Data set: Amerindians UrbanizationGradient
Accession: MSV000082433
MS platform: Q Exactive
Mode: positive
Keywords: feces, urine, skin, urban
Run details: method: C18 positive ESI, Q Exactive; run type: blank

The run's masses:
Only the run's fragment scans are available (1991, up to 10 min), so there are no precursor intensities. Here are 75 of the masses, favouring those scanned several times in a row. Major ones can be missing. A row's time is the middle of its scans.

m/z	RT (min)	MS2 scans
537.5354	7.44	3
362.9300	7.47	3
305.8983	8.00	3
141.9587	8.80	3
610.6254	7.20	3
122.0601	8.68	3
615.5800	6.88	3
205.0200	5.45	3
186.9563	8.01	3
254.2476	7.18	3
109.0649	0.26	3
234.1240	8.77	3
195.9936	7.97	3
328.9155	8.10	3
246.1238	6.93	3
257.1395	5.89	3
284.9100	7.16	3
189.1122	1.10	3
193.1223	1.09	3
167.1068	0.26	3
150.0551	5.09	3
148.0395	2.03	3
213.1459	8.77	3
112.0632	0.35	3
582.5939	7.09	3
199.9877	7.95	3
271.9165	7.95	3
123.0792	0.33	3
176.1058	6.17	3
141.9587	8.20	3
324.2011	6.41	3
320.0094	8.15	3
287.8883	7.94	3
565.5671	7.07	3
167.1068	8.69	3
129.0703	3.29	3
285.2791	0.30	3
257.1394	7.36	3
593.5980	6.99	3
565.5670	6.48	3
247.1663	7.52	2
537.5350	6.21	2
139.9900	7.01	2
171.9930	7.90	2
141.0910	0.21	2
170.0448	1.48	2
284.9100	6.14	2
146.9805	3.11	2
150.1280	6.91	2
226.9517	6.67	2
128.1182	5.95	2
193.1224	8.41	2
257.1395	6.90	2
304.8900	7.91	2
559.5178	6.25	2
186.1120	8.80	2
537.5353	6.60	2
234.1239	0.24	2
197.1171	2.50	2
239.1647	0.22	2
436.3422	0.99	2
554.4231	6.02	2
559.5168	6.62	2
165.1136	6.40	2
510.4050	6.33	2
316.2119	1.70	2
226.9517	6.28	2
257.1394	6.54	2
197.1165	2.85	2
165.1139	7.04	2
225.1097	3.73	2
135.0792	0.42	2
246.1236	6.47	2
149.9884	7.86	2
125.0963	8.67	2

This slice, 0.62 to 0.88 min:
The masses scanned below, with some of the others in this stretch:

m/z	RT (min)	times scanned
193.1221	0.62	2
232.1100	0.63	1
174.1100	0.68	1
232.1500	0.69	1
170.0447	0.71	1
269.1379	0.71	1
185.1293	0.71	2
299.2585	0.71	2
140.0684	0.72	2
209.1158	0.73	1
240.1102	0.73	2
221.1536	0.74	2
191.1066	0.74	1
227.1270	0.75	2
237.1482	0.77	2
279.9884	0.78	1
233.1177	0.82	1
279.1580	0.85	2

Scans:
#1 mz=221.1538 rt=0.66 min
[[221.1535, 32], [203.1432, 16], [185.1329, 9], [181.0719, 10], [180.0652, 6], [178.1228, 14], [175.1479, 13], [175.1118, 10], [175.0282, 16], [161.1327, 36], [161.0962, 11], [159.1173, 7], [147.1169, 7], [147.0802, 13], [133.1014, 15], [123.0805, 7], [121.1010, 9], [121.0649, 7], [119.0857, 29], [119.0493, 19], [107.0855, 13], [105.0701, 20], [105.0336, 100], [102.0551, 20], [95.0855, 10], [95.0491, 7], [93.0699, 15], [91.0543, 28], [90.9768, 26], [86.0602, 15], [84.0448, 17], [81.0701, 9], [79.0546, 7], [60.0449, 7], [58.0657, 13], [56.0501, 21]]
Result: C14H21O2+; most likely C14H20O2 as [M+H]+. No structure assigned. Estimated probability 0.70.
Assigned peaks: 221.1535 = C14H21O2+ (precursor) | 203.1432 = C14H19O+ | 185.1329 = C14H17+ | 175.1479 = C13H19+ | 175.1118 = C12H15O+ | 161.1327 = C12H17+ | 161.0962 = C11H13O+ | 159.1173 = C12H15+ | 147.1169 = C11H15+ | 147.0802 = C10H11O+ | 133.1014 = C10H13+ | 123.0805 = C8H11O+ | 121.1010 = C9H13+ | 121.0649 = C8H9O+ | 119.0857 = C9H11+ | 119.0493 = C8H7O+ | 107.0855 = C8H11+ | 105.0701 = C8H9+ | 105.0336 = C7H5O+ | 95.0855 = C7H11+ | 95.0491 = C6H7O+ | 93.0699 = C7H9+ | 91.0543 = C7H7+ | 81.0701 = C6H9+ | 79.0546 = C6H7+

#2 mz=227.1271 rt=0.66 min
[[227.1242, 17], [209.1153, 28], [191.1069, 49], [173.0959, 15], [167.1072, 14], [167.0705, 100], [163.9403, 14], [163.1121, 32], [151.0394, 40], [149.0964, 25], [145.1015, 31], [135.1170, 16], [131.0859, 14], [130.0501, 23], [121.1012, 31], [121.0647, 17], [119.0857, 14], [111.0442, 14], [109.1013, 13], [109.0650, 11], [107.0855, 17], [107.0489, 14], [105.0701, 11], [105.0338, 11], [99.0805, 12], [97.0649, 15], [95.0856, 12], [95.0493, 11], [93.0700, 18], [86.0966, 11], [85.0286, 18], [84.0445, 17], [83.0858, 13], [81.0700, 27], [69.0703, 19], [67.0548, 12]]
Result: Neutral losses: 2 H2O to 191.1069, 3 H2O to 173.0959, CH2O2 + H2O to 163.1121, C6H10O4 to 81.0700. Small ions: 167.1072 C10H15O2+, 163.1121 C11H15O+, 149.0964 C10H13O+, 135.1170 C10H15+, 121.1012 C9H13+, 121.0647 C8H9O+, 119.0857 C9H11+, 111.0442 C6H7O2+, 109.1013 C8H13+, 109.0650 C7H9O+, 107.0855 C8H11+, 105.0701 C8H9+, 99.0805 C6H11O+, 97.0649 C6H9O+, 95.0856 C7H11+, 95.0493 C6H7O+, 93.0700 C7H9+, 86.0966 C5H12N+, 85.0286 C4H5O2+, 83.0858 C6H11+, 81.0700 C6H9+, 69.0703 C5H9+, 67.0548 C5H7+. No formula scored well. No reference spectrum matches.

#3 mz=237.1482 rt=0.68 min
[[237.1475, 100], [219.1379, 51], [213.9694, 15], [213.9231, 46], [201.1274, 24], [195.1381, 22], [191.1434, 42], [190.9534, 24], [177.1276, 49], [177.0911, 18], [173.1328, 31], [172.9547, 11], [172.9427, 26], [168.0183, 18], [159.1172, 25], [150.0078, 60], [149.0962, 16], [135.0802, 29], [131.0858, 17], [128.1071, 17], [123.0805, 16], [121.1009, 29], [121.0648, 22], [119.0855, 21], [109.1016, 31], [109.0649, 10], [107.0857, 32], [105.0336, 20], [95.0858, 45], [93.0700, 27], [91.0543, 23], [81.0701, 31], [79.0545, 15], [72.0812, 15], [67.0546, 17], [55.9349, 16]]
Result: Tentative composition C14H21O3+. Estimated probability 0.87.
Assigned peaks: 237.1475 = C14H21O3+ (precursor) | 219.1379 = C14H19O2+ | 201.1274 = C14H17O+ | 195.1381 = C12H19O2+ | 191.1434 = C13H19O+ | 177.1276 = C12H17O+ | 177.0911 = C11H13O2+ | 173.1328 = C13H17+ | 159.1172 = C12H15+ | 149.0962 = C10H13O+ | 135.0802 = C9H11O+ | 131.0858 = C10H11+ | 123.0805 = C8H11O+ | 121.1009 = C9H13+ | 121.0648 = C8H9O+ | 119.0855 = C9H11+ | 109.1016 = C8H13+ | 109.0649 = C7H9O+ | 107.0857 = C8H11+ | 105.0336 = C7H5O+ | 95.0858 = C7H11+ | 93.0700 = C7H9+ | 91.0543 = C7H7+ | 81.0701 = C6H9+ | 79.0545 = C6H7+ | 67.0546 = C5H7+

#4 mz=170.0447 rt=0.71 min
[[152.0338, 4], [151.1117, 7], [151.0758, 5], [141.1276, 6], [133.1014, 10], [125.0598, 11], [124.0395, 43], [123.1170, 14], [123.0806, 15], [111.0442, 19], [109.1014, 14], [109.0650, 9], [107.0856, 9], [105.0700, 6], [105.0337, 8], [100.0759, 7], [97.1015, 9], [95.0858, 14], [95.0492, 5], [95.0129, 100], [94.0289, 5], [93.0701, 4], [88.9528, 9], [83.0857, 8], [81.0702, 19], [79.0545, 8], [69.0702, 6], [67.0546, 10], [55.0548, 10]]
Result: Likely N-(2-furoyl)glycine, O=C(O)CNC(=O)c1ccco1 or a close isomer (C7H7NO4, [M+H]+). Estimated probability 0.79.
Possible structures for C7H7NO4 [M+H]+ (probability): N-(2-furoyl)glycine, O=C(O)CNC(=O)c1ccco1 (0.42) | other (0.58)
Assigned peaks: 152.0338 = C7H6NO3+ | 124.0395 = C6H6NO2+ | 111.0442 = C6H7O2+ | 95.0492 = C6H7O+ | 95.0129 = C5H3O2+ | 94.0289 = C5H4NO+ | 79.0545 = C6H7+ | 67.0546 = C5H7+ | 55.0548 = C4H7+

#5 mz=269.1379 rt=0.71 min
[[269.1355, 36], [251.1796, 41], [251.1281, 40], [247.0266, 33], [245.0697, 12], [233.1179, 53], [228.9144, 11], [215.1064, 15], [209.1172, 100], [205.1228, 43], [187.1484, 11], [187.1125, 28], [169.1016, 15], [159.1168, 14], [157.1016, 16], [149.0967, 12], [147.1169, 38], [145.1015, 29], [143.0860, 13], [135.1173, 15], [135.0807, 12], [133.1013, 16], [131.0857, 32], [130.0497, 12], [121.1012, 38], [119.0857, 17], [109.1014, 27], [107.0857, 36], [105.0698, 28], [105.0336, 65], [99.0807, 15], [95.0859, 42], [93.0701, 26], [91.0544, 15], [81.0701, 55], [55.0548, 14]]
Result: Tentative composition C14H21O5+. Estimated probability 0.81.
Possible structures for C14H20O5 [M+H]+ (probability): CC1CCC2CC(=O)OC3OC4(C)CCC1C23OO4 (0.21) | CC1CCC2C(C)C(=O)OC3OC4(C)CC1C32OO4 (0.09) | CC1C(=O)OC2OC3(C)CCC4CCCC1C42OO3 (0.08) | other (0.62)
Assigned peaks: 269.1355 = C14H21O5+ (precursor) | 251.1281 = C14H19O4+ | 233.1179 = C14H17O3+ | 215.1064 = C14H15O2+ | 209.1172 = C12H17O3+ | 205.1228 = C13H17O2+ | 187.1125 = C13H15O+ | 169.1016 = C13H13+ | 159.1168 = C12H15+ | 157.1016 = C12H13+ | 149.0967 = C10H13O+ | 147.1169 = C11H15+ | 145.1015 = C11H13+ | 143.0860 = C11H11+ | 135.1173 = C10H15+ | 135.0807 = C9H11O+ | 133.1013 = C10H13+ | 131.0857 = C10H11+ | 121.1012 = C9H13+ | 119.0857 = C9H11+ | 109.1014 = C8H13+ | 107.0857 = C8H11+ | 105.0698 = C8H9+ | 105.0336 = C7H5O+ | 99.0807 = C6H11O+ | 95.0859 = C7H11+ | 93.0701 = C7H9+ | 91.0544 = C7H7+ | 81.0701 = C6H9+ | 55.0548 = C4H7+

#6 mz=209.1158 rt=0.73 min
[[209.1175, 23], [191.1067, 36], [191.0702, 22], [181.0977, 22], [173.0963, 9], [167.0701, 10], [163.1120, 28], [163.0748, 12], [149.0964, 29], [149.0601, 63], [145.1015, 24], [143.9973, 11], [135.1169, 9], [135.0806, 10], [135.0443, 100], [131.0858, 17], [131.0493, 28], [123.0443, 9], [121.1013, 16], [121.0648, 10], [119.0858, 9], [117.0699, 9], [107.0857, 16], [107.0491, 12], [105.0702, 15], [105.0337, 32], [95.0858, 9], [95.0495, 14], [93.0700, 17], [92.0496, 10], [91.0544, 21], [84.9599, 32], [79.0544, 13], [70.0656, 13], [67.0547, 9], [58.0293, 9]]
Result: Neutral losses: C3H6 to 167.0701, C2H6O to 163.0748. Small ions: 163.1120 C11H15O+, 149.0964 C10H13O+, 145.1015 C11H13+, 135.1169 C10H15+, 135.0806 C9H11O+, 131.0858 C10H11+, 123.0443 C7H7O2+, 121.1013 C9H13+, 121.0648 C8H9O+, 119.0858 C9H11+, 117.0699 C9H9+, 107.0857 C8H11+, 107.0491 C7H7O+, 105.0702 C8H9+, 95.0858 C7H11+, 95.0495 C6H7O+, 93.0700 C7H9+, 91.0544 C7H7+, 79.0544 C6H7+, 70.0656 C4H8N+, 67.0547 C5H7+, 58.0293 C2H4NO+. Commonly read as 91.0544 (benzyl or tropylium), though other structures fit. No formula scored well. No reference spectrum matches.

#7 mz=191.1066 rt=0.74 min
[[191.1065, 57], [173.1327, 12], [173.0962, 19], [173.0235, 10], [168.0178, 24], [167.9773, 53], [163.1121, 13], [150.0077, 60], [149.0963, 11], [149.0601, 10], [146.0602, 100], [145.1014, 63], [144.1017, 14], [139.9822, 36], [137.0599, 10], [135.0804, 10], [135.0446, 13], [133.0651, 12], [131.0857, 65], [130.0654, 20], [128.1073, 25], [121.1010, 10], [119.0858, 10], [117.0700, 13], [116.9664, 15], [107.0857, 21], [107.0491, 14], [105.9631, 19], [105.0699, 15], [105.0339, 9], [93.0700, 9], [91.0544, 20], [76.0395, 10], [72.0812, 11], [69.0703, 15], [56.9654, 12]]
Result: Tentative composition C12H15O2+. May be an in-source fragment.

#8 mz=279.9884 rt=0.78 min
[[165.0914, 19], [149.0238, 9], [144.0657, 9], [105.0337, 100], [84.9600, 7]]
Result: No formula scored well. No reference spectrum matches.

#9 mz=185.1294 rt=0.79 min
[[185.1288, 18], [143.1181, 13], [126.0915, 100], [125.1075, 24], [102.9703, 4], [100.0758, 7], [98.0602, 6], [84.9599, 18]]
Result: C9H17N2O2+; most likely C9H16N2O2 as [M+H]+. No structure assigned. Estimated probability 0.80.
Possible structures for C9H16N2O2 [M+H]+ (probability): N-[3-(2-oxopyrrolidin-1-yl)propyl]acetamide, CC(=O)NCCCN1CCCC1=O (0.35) | other (0.65)
Assigned peaks: 185.1288 = C9H17N2O2+ (precursor) | 143.1181 = C7H15N2O+ | 126.0915 = C7H12NO+ | 125.1075 = C7H13N2+ | 100.0758 = C5H10NO+ | 98.0602 = C5H8NO+

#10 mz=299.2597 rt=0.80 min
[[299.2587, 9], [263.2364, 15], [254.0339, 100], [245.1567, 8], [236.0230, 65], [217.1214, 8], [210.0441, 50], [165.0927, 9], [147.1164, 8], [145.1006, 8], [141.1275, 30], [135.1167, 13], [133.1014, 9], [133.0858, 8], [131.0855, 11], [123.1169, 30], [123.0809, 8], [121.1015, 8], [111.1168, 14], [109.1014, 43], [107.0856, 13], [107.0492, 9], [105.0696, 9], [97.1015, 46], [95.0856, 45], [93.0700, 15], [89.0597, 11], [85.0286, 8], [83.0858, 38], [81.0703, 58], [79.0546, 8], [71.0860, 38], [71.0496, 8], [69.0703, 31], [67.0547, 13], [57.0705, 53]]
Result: C18H35O3+; most likely C18H34O3 as [M+H]+. No structure assigned. Estimated probability 0.73.
Possible structures for C18H34O3 [M+H]+ (probability): FA 18:1+1O, CCCCCCCCC1OC1CCCCCCCC(=O)O (0.10) | 10-Oxooctadecanoic acid, CCCCCCCCC(=O)CCCCCCCCC(=O)O (0.04) | other (0.86)
Assigned peaks: 299.2587 = C18H35O3+ (precursor) | 263.2364 = C18H31O+ | 147.1164 = C11H15+ | 145.1006 = C11H13+ | 141.1275 = C9H17O+ | 135.1167 = C10H15+ | 133.1014 = C10H13+ | 131.0855 = C10H11+ | 123.1169 = C9H15+ | 123.0809 = C8H11O+ | 121.1015 = C9H13+ | 111.1168 = C8H15+ | 109.1014 = C8H13+ | 107.0856 = C8H11+ | 107.0492 = C7H7O+ | 105.0696 = C8H9+ | 97.1015 = C7H13+ | 95.0856 = C7H11+ | 93.0700 = C7H9+ | 85.0286 = C4H5O2+ | 83.0858 = C6H11+ | 81.0703 = C6H9+ | 79.0546 = C6H7+ | 71.0860 = C5H11+ | 71.0496 = C4H7O+ | 69.0703 = C5H9+ | 67.0547 = C5H7+ | 57.0705 = C4H9+

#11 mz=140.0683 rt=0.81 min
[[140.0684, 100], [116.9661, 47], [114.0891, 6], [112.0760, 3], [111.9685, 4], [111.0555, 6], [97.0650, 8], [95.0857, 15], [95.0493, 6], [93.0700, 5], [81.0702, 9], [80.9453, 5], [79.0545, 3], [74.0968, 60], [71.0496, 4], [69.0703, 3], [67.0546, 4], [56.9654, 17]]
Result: Composition C5H11NNaO2+; not identified further. This ion alone may not settle the call. Some main peaks are unassigned, so the spectrum may be mixed.

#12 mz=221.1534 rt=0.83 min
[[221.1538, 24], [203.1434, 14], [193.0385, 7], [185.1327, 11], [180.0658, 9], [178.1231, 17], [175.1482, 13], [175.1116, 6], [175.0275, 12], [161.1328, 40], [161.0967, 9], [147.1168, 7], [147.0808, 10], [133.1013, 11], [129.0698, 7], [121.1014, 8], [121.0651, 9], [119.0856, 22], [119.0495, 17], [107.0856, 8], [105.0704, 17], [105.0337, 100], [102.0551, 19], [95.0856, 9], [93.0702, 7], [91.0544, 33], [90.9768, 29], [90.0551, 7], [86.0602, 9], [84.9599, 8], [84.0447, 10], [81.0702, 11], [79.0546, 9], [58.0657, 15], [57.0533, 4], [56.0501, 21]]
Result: C14H21O2+; most likely C14H20O2 as [M+H]+. No structure assigned. Estimated probability 0.74.
Assigned peaks: 221.1538 = C14H21O2+ (precursor) | 203.1434 = C14H19O+ | 185.1327 = C14H17+ | 175.1482 = C13H19+ | 175.1116 = C12H15O+ | 161.1328 = C12H17+ | 161.0967 = C11H13O+ | 147.1168 = C11H15+ | 147.0808 = C10H11O+ | 133.1013 = C10H13+ | 121.1014 = C9H13+ | 121.0651 = C8H9O+ | 119.0856 = C9H11+ | 119.0495 = C8H7O+ | 107.0856 = C8H11+ | 105.0704 = C8H9+ | 105.0337 = C7H5O+ | 95.0856 = C7H11+ | 93.0702 = C7H9+ | 91.0544 = C7H7+ | 81.0702 = C6H9+ | 79.0546 = C6H7+

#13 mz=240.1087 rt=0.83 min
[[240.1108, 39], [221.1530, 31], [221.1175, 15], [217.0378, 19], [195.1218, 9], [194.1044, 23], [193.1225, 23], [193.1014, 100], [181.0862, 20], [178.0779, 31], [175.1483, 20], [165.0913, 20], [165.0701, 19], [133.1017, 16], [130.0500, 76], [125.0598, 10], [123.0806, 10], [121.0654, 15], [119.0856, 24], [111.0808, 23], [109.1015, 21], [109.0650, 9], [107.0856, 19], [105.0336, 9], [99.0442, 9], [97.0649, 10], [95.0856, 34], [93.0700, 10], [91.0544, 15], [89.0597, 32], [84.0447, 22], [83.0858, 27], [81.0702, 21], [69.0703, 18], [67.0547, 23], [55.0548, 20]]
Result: Small ions: 89.0597 C4H9O2+. Commonly read as 89.0597 (polyethylene glycol unit), though other structures fit. No formula scored well. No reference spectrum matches.

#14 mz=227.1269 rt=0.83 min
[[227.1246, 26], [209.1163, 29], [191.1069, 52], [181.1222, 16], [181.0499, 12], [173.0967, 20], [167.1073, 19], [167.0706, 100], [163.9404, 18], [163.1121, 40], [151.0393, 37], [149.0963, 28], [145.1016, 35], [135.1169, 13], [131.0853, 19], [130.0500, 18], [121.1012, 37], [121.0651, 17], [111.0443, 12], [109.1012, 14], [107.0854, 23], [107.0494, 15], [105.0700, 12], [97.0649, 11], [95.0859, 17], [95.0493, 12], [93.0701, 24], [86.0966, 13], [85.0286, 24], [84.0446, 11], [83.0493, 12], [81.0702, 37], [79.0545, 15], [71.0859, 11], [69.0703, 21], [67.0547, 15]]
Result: Neutral losses: H2O to 209.1163, 2 H2O to 191.1069, CH2O2 to 181.1222. Small ions: 167.1073 C10H15O2+, 163.1121 C11H15O+, 149.0963 C10H13O+, 135.1169 C10H15+, 121.1012 C9H13+, 121.0651 C8H9O+, 111.0443 C6H7O2+, 109.1012 C8H13+, 107.0854 C8H11+, 107.0494 C7H7O+, 105.0700 C8H9+, 97.0649 C6H9O+, 95.0859 C7H11+, 95.0493 C6H7O+, 93.0701 C7H9+, 86.0966 C5H12N+, 85.0286 C4H5O2+, 83.0493 C5H7O+, 81.0702 C6H9+, 79.0545 C6H7+, 71.0859 C5H11+, 69.0703 C5H9+, 67.0547 C5H7+. No formula scored well. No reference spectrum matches.

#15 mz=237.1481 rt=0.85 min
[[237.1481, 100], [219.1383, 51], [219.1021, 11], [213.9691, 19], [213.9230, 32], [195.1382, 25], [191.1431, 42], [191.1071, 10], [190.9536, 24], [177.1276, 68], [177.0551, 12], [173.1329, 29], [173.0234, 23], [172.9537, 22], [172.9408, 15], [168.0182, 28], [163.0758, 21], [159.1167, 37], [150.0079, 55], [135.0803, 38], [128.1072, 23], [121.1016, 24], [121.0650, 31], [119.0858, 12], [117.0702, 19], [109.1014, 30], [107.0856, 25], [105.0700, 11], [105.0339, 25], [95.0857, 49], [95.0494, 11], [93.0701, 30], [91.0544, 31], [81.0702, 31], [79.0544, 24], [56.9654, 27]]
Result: Tentative composition C14H21O3+. Estimated probability 0.87.
Assigned peaks: 237.1481 = C14H21O3+ (precursor) | 219.1383 = C14H19O2+ | 195.1382 = C12H19O2+ | 191.1431 = C13H19O+ | 191.1071 = C12H15O2+ | 177.1276 = C12H17O+ | 173.1329 = C13H17+ | 163.0758 = C10H11O2+ | 159.1167 = C12H15+ | 135.0803 = C9H11O+ | 121.1016 = C9H13+ | 121.0650 = C8H9O+ | 119.0858 = C9H11+ | 117.0702 = C9H9+ | 109.1014 = C8H13+ | 107.0856 = C8H11+ | 105.0700 = C8H9+ | 105.0339 = C7H5O+ | 95.0857 = C7H11+ | 95.0494 = C6H7O+ | 93.0701 = C7H9+ | 91.0544 = C7H7+ | 81.0702 = C6H9+ | 79.0544 = C6H7+

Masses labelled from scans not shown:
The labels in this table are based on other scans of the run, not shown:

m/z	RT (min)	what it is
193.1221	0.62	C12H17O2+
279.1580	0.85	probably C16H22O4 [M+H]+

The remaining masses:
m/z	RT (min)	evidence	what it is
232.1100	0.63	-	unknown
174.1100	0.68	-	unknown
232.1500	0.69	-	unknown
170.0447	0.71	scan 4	likely N-(2-furoyl)glycine or an isomer, C7H7NO4 [M+H]+
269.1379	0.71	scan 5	tentatively C14H21O5+
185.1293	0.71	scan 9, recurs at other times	probably C9H16N2O2 [M+H]+ (perhaps background, or a peak's tail)
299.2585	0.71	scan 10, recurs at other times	probably C18H34O3 [M+H]+ (perhaps background, or a peak's tail)
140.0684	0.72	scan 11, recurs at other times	probably C5H11NNaO2+ (the spectrum may be mixed) (perhaps background, or a peak's tail)
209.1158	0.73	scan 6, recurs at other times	unknown (perhaps background, or a peak's tail)
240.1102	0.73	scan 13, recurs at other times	unknown (perhaps background, or a peak's tail)
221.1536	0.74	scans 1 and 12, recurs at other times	probably C14H20O2 [M+H]+ (perhaps background, or a peak's tail)
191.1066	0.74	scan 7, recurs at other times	tentatively C12H15O2+ (perhaps background, or a peak's tail)
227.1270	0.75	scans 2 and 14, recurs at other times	unknown (perhaps background, or a peak's tail)
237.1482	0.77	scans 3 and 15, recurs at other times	tentatively C14H21O3+ (perhaps background, or a peak's tail)
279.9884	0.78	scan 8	unknown
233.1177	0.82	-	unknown